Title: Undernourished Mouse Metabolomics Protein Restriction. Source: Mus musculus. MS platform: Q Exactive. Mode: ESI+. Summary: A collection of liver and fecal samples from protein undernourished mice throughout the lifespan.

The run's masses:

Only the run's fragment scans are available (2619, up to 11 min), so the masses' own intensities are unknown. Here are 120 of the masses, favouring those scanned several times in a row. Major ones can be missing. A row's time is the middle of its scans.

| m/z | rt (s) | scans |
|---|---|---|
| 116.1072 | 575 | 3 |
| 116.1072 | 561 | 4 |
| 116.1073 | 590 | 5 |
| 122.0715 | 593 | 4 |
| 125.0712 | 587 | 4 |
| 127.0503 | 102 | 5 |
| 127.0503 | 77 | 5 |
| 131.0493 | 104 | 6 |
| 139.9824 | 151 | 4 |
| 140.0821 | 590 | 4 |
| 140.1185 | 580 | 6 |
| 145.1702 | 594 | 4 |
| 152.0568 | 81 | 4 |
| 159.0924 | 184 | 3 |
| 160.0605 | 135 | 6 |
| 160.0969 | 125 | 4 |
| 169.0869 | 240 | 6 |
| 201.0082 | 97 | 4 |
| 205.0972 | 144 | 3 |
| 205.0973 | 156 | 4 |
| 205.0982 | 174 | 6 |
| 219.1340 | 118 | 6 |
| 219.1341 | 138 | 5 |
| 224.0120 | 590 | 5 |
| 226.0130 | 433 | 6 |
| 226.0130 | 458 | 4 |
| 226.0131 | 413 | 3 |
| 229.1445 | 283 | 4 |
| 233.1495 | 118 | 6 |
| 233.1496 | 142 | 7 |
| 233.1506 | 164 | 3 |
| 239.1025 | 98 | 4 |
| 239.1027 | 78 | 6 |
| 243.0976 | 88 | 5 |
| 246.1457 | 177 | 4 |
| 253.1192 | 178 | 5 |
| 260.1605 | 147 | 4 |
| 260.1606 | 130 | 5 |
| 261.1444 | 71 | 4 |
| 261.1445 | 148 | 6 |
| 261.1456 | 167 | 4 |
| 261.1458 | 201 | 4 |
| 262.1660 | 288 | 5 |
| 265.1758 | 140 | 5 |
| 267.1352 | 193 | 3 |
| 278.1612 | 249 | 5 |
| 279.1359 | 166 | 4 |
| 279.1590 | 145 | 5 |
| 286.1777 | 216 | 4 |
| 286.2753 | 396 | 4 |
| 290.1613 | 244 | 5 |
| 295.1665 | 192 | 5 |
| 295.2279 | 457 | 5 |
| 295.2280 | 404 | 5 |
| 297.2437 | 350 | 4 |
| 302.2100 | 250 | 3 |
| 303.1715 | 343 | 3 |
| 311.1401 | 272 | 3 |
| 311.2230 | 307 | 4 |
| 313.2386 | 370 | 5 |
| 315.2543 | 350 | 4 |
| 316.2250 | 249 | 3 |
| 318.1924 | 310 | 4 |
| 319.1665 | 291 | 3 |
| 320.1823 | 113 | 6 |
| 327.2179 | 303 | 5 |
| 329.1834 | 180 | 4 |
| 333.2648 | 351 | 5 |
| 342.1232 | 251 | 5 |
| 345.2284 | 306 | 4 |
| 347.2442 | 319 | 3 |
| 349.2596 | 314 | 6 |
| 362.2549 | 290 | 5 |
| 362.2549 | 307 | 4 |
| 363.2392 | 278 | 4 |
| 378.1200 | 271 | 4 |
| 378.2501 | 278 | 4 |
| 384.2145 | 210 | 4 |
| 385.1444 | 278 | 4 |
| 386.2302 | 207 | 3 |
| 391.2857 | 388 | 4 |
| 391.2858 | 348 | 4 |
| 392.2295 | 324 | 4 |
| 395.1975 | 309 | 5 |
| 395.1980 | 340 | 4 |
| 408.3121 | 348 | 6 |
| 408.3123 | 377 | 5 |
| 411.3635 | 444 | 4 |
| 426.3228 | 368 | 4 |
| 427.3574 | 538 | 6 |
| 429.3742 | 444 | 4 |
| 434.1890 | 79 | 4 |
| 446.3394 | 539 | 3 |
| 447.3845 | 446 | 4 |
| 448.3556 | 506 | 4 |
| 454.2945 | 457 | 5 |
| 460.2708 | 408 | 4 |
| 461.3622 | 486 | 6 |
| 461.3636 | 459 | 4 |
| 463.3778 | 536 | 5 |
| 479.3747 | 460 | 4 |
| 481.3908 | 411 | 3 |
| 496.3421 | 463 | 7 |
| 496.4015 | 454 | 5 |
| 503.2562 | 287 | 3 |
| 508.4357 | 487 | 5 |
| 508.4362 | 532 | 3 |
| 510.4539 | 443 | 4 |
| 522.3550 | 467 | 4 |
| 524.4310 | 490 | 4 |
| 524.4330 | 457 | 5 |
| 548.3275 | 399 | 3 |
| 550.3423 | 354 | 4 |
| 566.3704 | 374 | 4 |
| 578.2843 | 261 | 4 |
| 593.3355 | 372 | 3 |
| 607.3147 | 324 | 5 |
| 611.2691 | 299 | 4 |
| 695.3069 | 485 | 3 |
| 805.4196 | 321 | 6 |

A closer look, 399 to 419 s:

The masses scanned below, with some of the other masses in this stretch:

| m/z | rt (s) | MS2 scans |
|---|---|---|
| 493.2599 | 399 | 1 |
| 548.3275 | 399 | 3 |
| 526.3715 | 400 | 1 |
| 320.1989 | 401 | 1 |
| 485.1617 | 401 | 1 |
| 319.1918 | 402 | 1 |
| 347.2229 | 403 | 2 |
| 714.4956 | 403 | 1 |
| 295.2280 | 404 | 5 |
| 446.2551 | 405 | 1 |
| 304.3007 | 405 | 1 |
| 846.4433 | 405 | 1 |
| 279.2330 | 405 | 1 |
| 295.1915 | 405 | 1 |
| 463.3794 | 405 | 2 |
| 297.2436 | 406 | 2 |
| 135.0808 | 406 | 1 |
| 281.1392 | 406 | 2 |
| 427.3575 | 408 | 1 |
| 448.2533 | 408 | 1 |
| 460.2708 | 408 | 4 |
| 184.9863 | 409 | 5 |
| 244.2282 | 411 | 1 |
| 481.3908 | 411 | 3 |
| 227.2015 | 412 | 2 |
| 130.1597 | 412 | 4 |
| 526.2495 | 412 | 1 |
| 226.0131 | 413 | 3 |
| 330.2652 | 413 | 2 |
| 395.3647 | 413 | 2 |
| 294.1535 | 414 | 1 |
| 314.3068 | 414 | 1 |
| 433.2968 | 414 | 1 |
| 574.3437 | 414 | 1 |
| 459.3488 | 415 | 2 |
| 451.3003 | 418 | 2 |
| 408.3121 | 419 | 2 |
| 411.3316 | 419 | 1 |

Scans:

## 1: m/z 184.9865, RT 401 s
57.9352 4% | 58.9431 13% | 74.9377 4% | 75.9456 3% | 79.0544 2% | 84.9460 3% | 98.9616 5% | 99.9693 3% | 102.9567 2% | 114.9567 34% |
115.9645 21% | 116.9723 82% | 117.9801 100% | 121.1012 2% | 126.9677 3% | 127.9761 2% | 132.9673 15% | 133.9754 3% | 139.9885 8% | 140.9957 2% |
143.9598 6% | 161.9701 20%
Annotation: Likely inorganic or metal-containing ion. Confidence 0.80.

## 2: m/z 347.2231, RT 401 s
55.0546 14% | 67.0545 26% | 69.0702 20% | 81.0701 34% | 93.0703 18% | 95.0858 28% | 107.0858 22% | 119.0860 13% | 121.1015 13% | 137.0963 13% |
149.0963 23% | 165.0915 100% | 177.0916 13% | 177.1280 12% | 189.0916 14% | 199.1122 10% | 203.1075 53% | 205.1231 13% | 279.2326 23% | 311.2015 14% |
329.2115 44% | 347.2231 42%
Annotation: Ion C21H31O4+, likely [M+H]+ of C21H30O4; structure open. Confidence 0.92.
Annotated peaks:
  347.2231 = precursor
  329.2115 = C21H29O3+ (loss of H2O)
  311.2015 = C21H27O2+ (loss of 2 H2O)
  205.1231 = C13H17O2+
  203.1075 = C13H15O2+
  199.1122 = C14H15O+
  189.0916 = C12H13O2+
  177.1280 = C12H17O+
  177.0916 = C11H13O2+
  165.0915 = C10H13O2+
  149.0963 = C10H13O+
  137.0963 = C9H13O+
  121.1015 = C9H13+
  119.0860 = C9H11+
  107.0858 = C8H11+
  95.0858 = C7H11+
  93.0703 = C7H9+
  81.0701 = C6H9+
  69.0702 = C5H9+
  67.0545 = C5H7+
  55.0546 = C4H7+
Candidates for C21H30O4 [M+H]+, with the chance of each:
  0.13 Cc1c(C)c2c(c(C)c1O)C=CC(C)(CCCC(C)CCC(=O)O)O2 (in silico)
  0.87 something else

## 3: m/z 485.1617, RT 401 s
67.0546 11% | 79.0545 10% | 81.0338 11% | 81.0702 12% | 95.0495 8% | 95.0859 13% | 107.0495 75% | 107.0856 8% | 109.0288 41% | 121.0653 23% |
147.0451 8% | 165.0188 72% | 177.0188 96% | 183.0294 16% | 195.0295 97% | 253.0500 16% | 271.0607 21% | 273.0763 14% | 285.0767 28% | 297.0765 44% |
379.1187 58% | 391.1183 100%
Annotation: Ion C29H25O7+, likely [M+H]+ of C29H24O7; structure open. Confidence 0.99. Class: Diarylheptanoids.
Annotated peaks:
  391.1183 = C23H19O6+ (loss of C6H6O)
  379.1187 = C22H19O6+
  297.0765 = C17H13O5+
  285.0767 = C16H13O5+
  273.0763 = C15H13O5+
  271.0607 = C15H11O5+
  253.0500 = C15H9O4+
  195.0295 = C9H7O5+
  183.0294 = C8H7O5+
  177.0188 = C9H5O4+
  165.0188 = C8H5O4+
  147.0451 = C9H7O2+
  121.0653 = C8H9O+
  109.0288 = C6H5O2+
  107.0856 = C8H11+
  107.0495 = C7H7O+
  95.0859 = C7H11+
  95.0495 = C6H7O+
  81.0702 = C6H9+
  81.0338 = C5H5O+
  79.0545 = C6H7+
  67.0546 = C5H7+

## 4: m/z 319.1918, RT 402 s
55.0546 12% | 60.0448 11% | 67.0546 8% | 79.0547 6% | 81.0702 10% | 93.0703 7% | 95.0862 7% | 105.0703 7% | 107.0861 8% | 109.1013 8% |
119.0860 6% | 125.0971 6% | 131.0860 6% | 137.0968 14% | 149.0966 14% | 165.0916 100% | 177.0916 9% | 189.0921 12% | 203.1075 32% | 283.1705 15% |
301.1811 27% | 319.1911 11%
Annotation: Composition C19H27O4+; not identified further. Confidence 1.00.
Annotated peaks:
  319.1911 = precursor
  301.1811 = C19H25O3+ (loss of H2O)
  283.1705 = C19H23O2+ (loss of 2 H2O)
  203.1075 = C13H15O2+
  189.0921 = C12H13O2+
  177.0916 = C11H13O2+
  165.0916 = C10H13O2+
  149.0966 = C10H13O+
  137.0968 = C9H13O+
  131.0860 = C10H11+
  125.0971 = C8H13O+
  119.0860 = C9H11+
  109.1013 = C8H13+
  107.0861 = C8H11+
  105.0703 = C8H9+
  95.0862 = C7H11+
  93.0703 = C7H9+
  81.0702 = C6H9+
  79.0547 = C6H7+
  67.0546 = C5H7+
  55.0546 = C4H7+

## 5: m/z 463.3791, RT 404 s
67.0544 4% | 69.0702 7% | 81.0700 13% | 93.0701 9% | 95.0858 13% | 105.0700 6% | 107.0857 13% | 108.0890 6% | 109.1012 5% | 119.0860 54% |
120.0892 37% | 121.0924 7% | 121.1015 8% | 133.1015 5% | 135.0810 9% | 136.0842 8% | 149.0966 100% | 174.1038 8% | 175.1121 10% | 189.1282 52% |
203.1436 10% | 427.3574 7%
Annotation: Ion C29H51O4+, likely [M+H]+ of C29H50O4; structure open. Confidence 0.89. Class: Prenol lipids. This scan alone may not settle the call.
Annotated peaks:
  427.3574 = C29H47O2+ (loss of 2 H2O)
  203.1436 = C14H19O+
  189.1282 = C13H17O+
  175.1121 = C12H15O+
  149.0966 = C10H13O+
  135.0810 = C9H11O+
  133.1015 = C10H13+
  121.1015 = C9H13+
  119.0860 = C9H11+
  109.1012 = C8H13+
  107.0857 = C8H11+
  105.0700 = C8H9+
  95.0858 = C7H11+
  93.0701 = C7H9+
  81.0700 = C6H9+
  69.0702 = C5H9+
  67.0544 = C5H7+
Candidates for C29H50O4 [M+H]+, with the chance of each:
  0.04 CC1=C(C)C(=O)C(CCC(C)(O)CCCC(C)CCCC(C)CCCC(C)CO)=C(C)C1=O
  0.03 Cc1c(C)c2c(c(C)c1O)CCC(C)(CCCC(C)CC(O)CC(C)CCCC(C)(C)O)O2
  0.03 Cc1cc(C)c2c(c1C)OC(C)(CCCC(C)CCCC(C)(O)CCC(O)C(C)(C)O)CC2 (in silico)
  0.03 Cc1c(C)c2c(c(C)c1O)CCC(C)(CCCC(C)CCCC(C)(O)CCCC(C)(C)O)O2
  0.87 something else

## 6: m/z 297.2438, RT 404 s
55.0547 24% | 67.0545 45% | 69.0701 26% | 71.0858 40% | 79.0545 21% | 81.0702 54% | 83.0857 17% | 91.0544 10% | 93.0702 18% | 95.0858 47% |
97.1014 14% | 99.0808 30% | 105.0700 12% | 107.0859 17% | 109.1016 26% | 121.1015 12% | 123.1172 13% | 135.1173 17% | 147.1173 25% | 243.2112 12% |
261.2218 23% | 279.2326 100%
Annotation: Composition C18H33O3+; not identified further. This scan alone may not settle the call. Confidence 0.92.
Annotated peaks:
  279.2326 = C18H31O2+ (loss of H2O)
  261.2218 = C18H29O+ (loss of 2 H2O)
  243.2112 = C18H27+ (loss of 3 H2O)
  147.1173 = C11H15+
  135.1173 = C10H15+
  123.1172 = C9H15+
  121.1015 = C9H13+
  109.1016 = C8H13+
  107.0859 = C8H11+
  105.0700 = C8H9+
  99.0808 = C6H11O+
  97.1014 = C7H13+
  95.0858 = C7H11+
  93.0702 = C7H9+
  91.0544 = C7H7+
  83.0857 = C6H11+
  81.0702 = C6H9+
  79.0545 = C6H7+
  71.0858 = C5H11+
  69.0701 = C5H9+
  67.0545 = C5H7+
  55.0547 = C4H7+

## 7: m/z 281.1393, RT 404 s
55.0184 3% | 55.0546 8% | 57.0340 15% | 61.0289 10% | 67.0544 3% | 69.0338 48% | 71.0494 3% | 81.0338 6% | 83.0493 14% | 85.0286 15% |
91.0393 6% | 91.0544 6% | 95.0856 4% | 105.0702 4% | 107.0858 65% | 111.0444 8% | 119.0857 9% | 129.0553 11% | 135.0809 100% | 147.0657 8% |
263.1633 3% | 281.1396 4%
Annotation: Composition C15H21O5+; not identified further. Confidence 1.00.
Annotated peaks:
  281.1396 = precursor
  147.0657 = C6H11O4+
  135.0809 = C9H11O+
  129.0553 = C6H9O3+
  119.0857 = C9H11+
  111.0444 = C6H7O2+
  107.0858 = C8H11+
  105.0702 = C8H9+
  91.0544 = C7H7+
  91.0393 = C3H7O3+
  85.0286 = C4H5O2+
  83.0493 = C5H7O+
  81.0338 = C5H5O+
  69.0338 = C4H5O+
  61.0289 = C2H5O2+
  57.0340 = C3H5O+
  55.0546 = C4H7+
Candidates for C15H22O6 [M+H-H2O]+, with the chance of each:
  0.18 Cc1ccc(C2OC(CO)C(O)C(C(O)CO)O2)cc1C
  0.08 Cc1ccc(C2OCC(O)C(C(O)C(O)CO)O2)cc1C
  0.74 something else

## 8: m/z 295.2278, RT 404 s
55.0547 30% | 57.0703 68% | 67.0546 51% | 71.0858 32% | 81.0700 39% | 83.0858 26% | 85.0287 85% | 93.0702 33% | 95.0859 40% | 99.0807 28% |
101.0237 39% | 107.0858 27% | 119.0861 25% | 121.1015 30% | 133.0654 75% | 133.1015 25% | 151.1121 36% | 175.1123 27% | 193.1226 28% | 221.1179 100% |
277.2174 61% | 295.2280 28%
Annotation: Composition C18H31O3+; not identified further. Confidence 1.00.
Annotated peaks:
  295.2280 = precursor
  277.2174 = C18H29O2+ (loss of H2O)
  193.1226 = C12H17O2+
  151.1121 = C10H15O+
  133.1015 = C10H13+
  133.0654 = C9H9O+
  121.1015 = C9H13+
  119.0861 = C9H11+
  107.0858 = C8H11+
  101.0237 = C4H5O3+
  99.0807 = C6H11O+
  95.0859 = C7H11+
  93.0702 = C7H9+
  85.0287 = C4H5O2+
  83.0858 = C6H11+
  81.0700 = C6H9+
  71.0858 = C5H11+
  67.0546 = C5H7+
  57.0703 = C4H9+
  55.0547 = C4H7+

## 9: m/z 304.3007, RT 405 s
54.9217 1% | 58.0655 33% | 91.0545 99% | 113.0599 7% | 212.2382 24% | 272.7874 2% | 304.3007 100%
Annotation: [M]+ of C21H38N: Benzododecinium, CCCCCCCCCCCC[N+](C)(C)Cc1ccccc1, or an isomer much like it. Confidence 0.97. Class: Benzene and substituted derivatives.
Annotated peaks:
  304.3007 = precursor
  212.2382 = C14H30N+ (loss of C7H8)
  91.0545 = C7H7+
  58.0655 = C3H8N+

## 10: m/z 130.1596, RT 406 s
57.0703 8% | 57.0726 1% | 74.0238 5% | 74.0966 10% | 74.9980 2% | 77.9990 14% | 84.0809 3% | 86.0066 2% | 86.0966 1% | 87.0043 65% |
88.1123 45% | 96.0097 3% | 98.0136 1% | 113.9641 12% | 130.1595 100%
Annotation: Composition C8H20N+; not identified further.

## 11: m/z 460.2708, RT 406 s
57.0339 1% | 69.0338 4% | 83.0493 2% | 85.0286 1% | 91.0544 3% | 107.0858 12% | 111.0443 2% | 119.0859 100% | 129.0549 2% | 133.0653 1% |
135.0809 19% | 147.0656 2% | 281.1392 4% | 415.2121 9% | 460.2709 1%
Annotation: Ion formula probably C26H38NO6+. This scan alone may not settle the call. Confidence 0.65.
Annotated peaks:
  460.2709 = precursor
  415.2121 = C24H31O6+ (loss of C2H7N)
  135.0809 = C9H11O+
  119.0859 = C9H11+
  107.0858 = C8H11+
  69.0338 = C4H5O+

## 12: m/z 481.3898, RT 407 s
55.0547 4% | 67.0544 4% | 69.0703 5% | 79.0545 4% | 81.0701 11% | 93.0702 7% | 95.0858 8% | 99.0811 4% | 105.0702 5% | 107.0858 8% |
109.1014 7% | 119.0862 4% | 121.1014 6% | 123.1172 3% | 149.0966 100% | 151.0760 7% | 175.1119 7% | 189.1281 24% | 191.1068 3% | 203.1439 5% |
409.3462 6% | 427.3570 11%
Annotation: Ion C29H53O5+, likely [M+H]+ of C29H52O5; structure open. Confidence 0.82.
Annotated peaks:
  427.3570 = C29H47O2+ (loss of 3 H2O)
  409.3462 = C29H45O+
  203.1439 = C14H19O+
  189.1281 = C13H17O+
  175.1119 = C12H15O+
  151.0760 = C9H11O2+
  149.0966 = C10H13O+
  121.1014 = C9H13+
  119.0862 = C9H11+
  109.1014 = C8H13+
  107.0858 = C8H11+
  105.0702 = C8H9+
  99.0811 = C6H11O+
  95.0858 = C7H11+
  93.0702 = C7H9+
  81.0701 = C6H9+
  79.0545 = C6H7+
  69.0703 = C5H9+
  55.0547 = C4H7+

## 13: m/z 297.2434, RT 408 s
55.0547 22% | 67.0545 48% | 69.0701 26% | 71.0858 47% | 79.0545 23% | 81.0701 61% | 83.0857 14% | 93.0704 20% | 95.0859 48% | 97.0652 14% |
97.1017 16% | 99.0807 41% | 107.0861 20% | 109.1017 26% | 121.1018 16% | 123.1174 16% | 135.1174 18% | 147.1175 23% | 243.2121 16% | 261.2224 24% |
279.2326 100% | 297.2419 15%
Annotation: Composition C18H33O3+; not identified further. Confidence 1.00.
Annotated peaks:
  297.2419 = precursor
  279.2326 = C18H31O2+ (loss of H2O)
  261.2224 = C18H29O+ (loss of 2 H2O)
  243.2121 = C18H27+ (loss of 3 H2O)
  147.1175 = C11H15+
  135.1174 = C10H15+
  123.1174 = C9H15+
  121.1018 = C9H13+
  109.1017 = C8H13+
  107.0861 = C8H11+
  99.0807 = C6H11O+
  97.1017 = C7H13+
  97.0652 = C6H9O+
  95.0859 = C7H11+
  93.0704 = C7H9+
  83.0857 = C6H11+
  81.0701 = C6H9+
  79.0545 = C6H7+
  71.0858 = C5H11+
  69.0701 = C5H9+
  67.0545 = C5H7+
  55.0547 = C4H7+

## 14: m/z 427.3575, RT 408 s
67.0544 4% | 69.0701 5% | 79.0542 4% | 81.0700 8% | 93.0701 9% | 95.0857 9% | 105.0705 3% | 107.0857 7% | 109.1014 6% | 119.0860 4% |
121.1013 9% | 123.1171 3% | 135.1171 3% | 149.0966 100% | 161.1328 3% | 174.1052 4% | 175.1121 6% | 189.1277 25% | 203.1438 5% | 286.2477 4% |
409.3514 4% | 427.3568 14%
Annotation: Comes out with scan 5, and together they fit one molecule, C29H50O4, as [M+H]+ there and [M+H-2H2O]+ here. So this ion is probably C29H47O2+.
Annotated peaks:
  427.3568 = precursor
  203.1438 = C14H19O+
  189.1277 = C13H17O+
  175.1121 = C12H15O+
  149.0966 = C10H13O+
  121.1013 = C9H13+
  119.0860 = C9H11+
  109.1014 = C8H13+
  107.0857 = C8H11+
  95.0857 = C7H11+
  93.0701 = C7H9+
  81.0700 = C6H9+
  79.0542 = C6H7+
  69.0701 = C5H9+

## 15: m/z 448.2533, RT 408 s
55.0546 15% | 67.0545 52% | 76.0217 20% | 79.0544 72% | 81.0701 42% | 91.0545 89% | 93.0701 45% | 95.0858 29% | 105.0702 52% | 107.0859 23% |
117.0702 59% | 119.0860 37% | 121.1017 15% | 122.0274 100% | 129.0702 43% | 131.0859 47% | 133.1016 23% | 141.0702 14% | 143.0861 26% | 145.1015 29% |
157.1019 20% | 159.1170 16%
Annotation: Ion formula probably C25H38NO4S+. Confidence 0.53.
Annotated peaks:
  159.1170 = C12H15+
  157.1019 = C12H13+
  145.1015 = C11H13+
  143.0861 = C11H11+
  141.0702 = C11H9+
  133.1016 = C10H13+
  131.0859 = C10H11+
  129.0702 = C10H9+
  122.0274 = C3H8NO2S+
  121.1017 = C9H13+
  119.0860 = C9H11+
  117.0702 = C9H9+
  107.0859 = C8H11+
  105.0702 = C8H9+
  95.0858 = C7H11+
  93.0701 = C7H9+
  91.0545 = C7H7+
  81.0701 = C6H9+
  79.0544 = C6H7+
  76.0217 = C2H6NS+
  67.0545 = C5H7+
  55.0546 = C4H7+

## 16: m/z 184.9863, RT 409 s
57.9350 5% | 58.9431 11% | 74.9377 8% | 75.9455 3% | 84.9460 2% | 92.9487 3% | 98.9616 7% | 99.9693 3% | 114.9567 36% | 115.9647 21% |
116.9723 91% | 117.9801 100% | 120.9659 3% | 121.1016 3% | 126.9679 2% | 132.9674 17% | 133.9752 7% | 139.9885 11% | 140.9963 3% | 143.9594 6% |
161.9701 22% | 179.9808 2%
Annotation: Likely inorganic or metal-containing ion. Confidence 0.80.

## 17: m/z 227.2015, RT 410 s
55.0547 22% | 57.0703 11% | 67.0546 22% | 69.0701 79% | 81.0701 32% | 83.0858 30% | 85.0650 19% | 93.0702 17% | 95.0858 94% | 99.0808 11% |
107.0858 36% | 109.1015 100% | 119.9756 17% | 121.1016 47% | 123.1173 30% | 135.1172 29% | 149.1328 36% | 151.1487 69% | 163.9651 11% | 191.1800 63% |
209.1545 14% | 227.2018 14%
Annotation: Composition C14H27O2+; not identified further. Confidence 1.00.
Annotated peaks:
  227.2018 = precursor
  191.1800 = C14H23+ (loss of 2 H2O)
  151.1487 = C11H19+ (loss of C3H8O2)
  149.1328 = C11H17+
  123.1173 = C9H15+
  121.1016 = C9H13+
  109.1015 = C8H13+
  107.0858 = C8H11+
  99.0808 = C6H11O+
  95.0858 = C7H11+
  93.0702 = C7H9+
  85.0650 = C5H9O+
  83.0858 = C6H11+
  81.0701 = C6H9+
  69.0701 = C5H9+
  67.0546 = C5H7+
  57.0703 = C4H9+
  55.0547 = C4H7+

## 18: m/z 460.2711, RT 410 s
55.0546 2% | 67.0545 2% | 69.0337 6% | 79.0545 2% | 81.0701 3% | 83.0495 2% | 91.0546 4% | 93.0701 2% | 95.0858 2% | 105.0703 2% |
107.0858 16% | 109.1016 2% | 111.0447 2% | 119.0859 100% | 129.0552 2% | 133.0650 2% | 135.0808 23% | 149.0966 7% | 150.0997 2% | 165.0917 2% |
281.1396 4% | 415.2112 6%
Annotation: Ion formula probably C26H38NO6+. This scan alone may not settle the call. Confidence 0.62.
Annotated peaks:
  415.2112 = C24H31O6+ (loss of C2H7N)
  149.0966 = C10H13O+
  135.0808 = C9H11O+
  119.0859 = C9H11+
  107.0858 = C8H11+
  91.0546 = C7H7+
  69.0337 = C4H5O+

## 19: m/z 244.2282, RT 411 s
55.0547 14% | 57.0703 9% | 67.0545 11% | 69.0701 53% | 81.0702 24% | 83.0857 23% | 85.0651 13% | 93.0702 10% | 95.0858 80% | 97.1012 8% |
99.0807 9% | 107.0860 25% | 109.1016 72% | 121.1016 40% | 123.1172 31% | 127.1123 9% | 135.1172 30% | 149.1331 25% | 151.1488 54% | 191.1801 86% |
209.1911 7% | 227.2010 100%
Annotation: Composition C14H30NO2+; not identified further. This ion alone may not settle the call. Confidence 0.95.
Annotated peaks:
  227.2010 = C14H27O2+ (loss of NH3)
  209.1911 = C14H25O+ (loss of H2O + NH3)
  191.1801 = C14H23+ (loss of 2 H2O + NH3)
  151.1488 = C11H19+
  149.1331 = C11H17+
  127.1123 = C8H15O+
  123.1172 = C9H15+
  121.1016 = C9H13+
  109.1016 = C8H13+
  107.0860 = C8H11+
  99.0807 = C6H11O+
  97.1012 = C7H13+
  95.0858 = C7H11+
  93.0702 = C7H9+
  85.0651 = C5H9O+
  83.0857 = C6H11+
  81.0702 = C6H9+
  69.0701 = C5H9+
  67.0545 = C5H7+
  57.0703 = C4H9+
  55.0547 = C4H7+

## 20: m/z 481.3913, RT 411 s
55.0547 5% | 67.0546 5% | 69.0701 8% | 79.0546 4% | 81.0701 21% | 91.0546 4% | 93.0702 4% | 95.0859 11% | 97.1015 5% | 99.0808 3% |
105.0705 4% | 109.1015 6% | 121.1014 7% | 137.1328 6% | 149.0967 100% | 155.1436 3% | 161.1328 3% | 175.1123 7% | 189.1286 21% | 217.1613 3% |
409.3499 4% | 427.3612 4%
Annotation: Ion C29H53O5+, likely [M+H]+ of C29H52O5; structure open. Confidence 0.80.
Annotated peaks:
  427.3612 = C29H47O2+ (loss of 3 H2O)
  409.3499 = C29H45O+
  189.1286 = C13H17O+
  175.1123 = C12H15O+
  149.0967 = C10H13O+
  137.1328 = C10H17+
  121.1014 = C9H13+
  109.1015 = C8H13+
  97.1015 = C7H13+
  95.0859 = C7H11+
  93.0702 = C7H9+
  81.0701 = C6H9+
  79.0546 = C6H7+
  69.0701 = C5H9+
  67.0546 = C5H7+
  55.0547 = C4H7+

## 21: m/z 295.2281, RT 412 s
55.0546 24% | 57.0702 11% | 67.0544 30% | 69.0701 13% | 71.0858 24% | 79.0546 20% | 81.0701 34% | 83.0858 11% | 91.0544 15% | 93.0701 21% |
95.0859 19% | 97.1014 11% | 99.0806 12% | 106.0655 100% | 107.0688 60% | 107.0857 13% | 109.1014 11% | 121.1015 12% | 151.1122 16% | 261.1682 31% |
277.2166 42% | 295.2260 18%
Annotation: Composition C18H31O3+; not identified further. Confidence 1.00.
Annotated peaks:
  295.2260 = precursor
  277.2166 = C18H29O2+ (loss of H2O)
  151.1122 = C10H15O+
  121.1015 = C9H13+
  109.1014 = C8H13+
  107.0857 = C8H11+
  99.0806 = C6H11O+
  97.1014 = C7H13+
  95.0859 = C7H11+
  93.0701 = C7H9+
  91.0544 = C7H7+
  83.0858 = C6H11+
  81.0701 = C6H9+
  79.0546 = C6H7+
  71.0858 = C5H11+
  69.0701 = C5H9+
  67.0544 = C5H7+
  57.0702 = C4H9+
  55.0546 = C4H7+

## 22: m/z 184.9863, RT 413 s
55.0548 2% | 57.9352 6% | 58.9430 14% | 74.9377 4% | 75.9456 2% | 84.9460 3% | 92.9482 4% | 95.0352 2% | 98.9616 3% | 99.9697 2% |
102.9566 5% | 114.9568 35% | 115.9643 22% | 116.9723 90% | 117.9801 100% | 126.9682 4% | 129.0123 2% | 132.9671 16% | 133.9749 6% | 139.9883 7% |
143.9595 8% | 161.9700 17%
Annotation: Likely inorganic or metal-containing ion. Confidence 0.80.

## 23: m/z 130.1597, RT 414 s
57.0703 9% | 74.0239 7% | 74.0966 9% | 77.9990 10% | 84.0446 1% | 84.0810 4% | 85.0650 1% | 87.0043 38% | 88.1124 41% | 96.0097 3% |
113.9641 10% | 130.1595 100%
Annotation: Composition C8H20N+; not identified further.

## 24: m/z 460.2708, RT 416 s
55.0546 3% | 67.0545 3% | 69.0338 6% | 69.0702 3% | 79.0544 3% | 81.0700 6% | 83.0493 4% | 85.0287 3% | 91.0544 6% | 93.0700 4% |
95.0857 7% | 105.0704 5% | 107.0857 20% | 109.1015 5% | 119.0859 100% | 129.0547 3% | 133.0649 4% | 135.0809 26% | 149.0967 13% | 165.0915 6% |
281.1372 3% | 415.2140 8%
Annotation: Ion formula probably C26H38NO6+. This scan alone may not settle the call. Confidence 0.70.
Annotated peaks:
  415.2140 = C24H31O6+ (loss of C2H7N)
  165.0915 = C10H13O2+
  149.0967 = C10H13O+
  135.0809 = C9H11O+
  119.0859 = C9H11+
  109.1015 = C8H13+
  107.0857 = C8H11+
  105.0704 = C8H9+
  95.0857 = C7H11+
  91.0544 = C7H7+
  83.0493 = C5H7O+
  81.0700 = C6H9+
  69.0338 = C4H5O+

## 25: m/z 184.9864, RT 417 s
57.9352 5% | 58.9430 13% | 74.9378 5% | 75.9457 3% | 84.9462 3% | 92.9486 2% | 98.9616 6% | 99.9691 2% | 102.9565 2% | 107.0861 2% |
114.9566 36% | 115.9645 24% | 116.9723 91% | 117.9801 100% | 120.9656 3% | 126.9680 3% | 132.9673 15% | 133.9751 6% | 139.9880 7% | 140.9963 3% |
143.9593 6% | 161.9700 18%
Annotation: Likely inorganic or metal-containing ion. Confidence 0.80.

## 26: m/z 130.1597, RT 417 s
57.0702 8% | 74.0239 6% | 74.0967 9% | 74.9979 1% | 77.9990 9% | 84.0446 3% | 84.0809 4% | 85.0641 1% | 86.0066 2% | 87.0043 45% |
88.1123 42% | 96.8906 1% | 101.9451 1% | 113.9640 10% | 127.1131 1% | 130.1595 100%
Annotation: Composition C8H20N+; not identified further.

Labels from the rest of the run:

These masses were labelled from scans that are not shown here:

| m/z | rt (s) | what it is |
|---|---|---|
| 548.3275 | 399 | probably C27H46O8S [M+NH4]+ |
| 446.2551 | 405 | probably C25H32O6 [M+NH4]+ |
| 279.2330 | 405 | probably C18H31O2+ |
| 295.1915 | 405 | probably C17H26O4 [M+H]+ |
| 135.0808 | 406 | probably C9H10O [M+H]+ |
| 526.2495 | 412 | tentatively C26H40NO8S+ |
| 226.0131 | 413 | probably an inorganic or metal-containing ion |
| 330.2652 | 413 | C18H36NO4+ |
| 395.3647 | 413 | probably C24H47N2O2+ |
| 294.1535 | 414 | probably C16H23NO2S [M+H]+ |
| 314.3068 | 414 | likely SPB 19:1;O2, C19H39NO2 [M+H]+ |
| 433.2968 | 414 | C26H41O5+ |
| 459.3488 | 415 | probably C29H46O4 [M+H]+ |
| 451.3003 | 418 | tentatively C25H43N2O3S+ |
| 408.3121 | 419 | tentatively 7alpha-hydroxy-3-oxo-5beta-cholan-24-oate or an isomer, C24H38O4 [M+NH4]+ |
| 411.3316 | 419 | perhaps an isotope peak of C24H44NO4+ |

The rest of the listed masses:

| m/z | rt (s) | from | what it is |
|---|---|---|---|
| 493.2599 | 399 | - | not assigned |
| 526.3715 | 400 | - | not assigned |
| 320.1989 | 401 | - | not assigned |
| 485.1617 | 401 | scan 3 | probably C29H24O7 [M+H]+ |
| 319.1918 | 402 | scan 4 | C19H27O4+ |
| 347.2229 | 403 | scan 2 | probably C21H30O4 [M+H]+ |
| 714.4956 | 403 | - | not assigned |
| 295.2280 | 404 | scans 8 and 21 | C18H31O3+ |
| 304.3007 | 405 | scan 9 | Benzododecinium or an isomer, C21H38N [M]+, usually a lab contaminant |
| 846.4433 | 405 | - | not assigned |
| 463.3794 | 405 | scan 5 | probably C29H50O4 [M+H]+ |
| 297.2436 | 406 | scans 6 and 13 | probably C18H33O3+ |
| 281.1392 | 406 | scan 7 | C15H21O5+ |
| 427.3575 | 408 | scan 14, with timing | probably [M+H-2H2O]+ of the molecule that gives 463.3794 (C29H50O4) |
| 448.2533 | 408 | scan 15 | tentatively C25H38NO4S+ |
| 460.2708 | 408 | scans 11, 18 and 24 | tentatively C26H38NO6+ |
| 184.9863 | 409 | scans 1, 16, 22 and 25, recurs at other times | probably an inorganic or metal-containing ion (perhaps background, or a peak's tail) |
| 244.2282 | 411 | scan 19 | probably C14H30NO2+ |
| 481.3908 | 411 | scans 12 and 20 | probably C29H52O5 [M+H]+ |
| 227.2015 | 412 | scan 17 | C14H27O2+ |
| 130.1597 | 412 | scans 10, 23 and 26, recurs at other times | probably C8H20N+ (perhaps background, or a peak's tail) |
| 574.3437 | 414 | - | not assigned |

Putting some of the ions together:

- At 405 s, 2 masses probably come from one molecule, C29H50O4: 463.3794 [M+H]+ and 427.3575 [M+H-2H2O]+.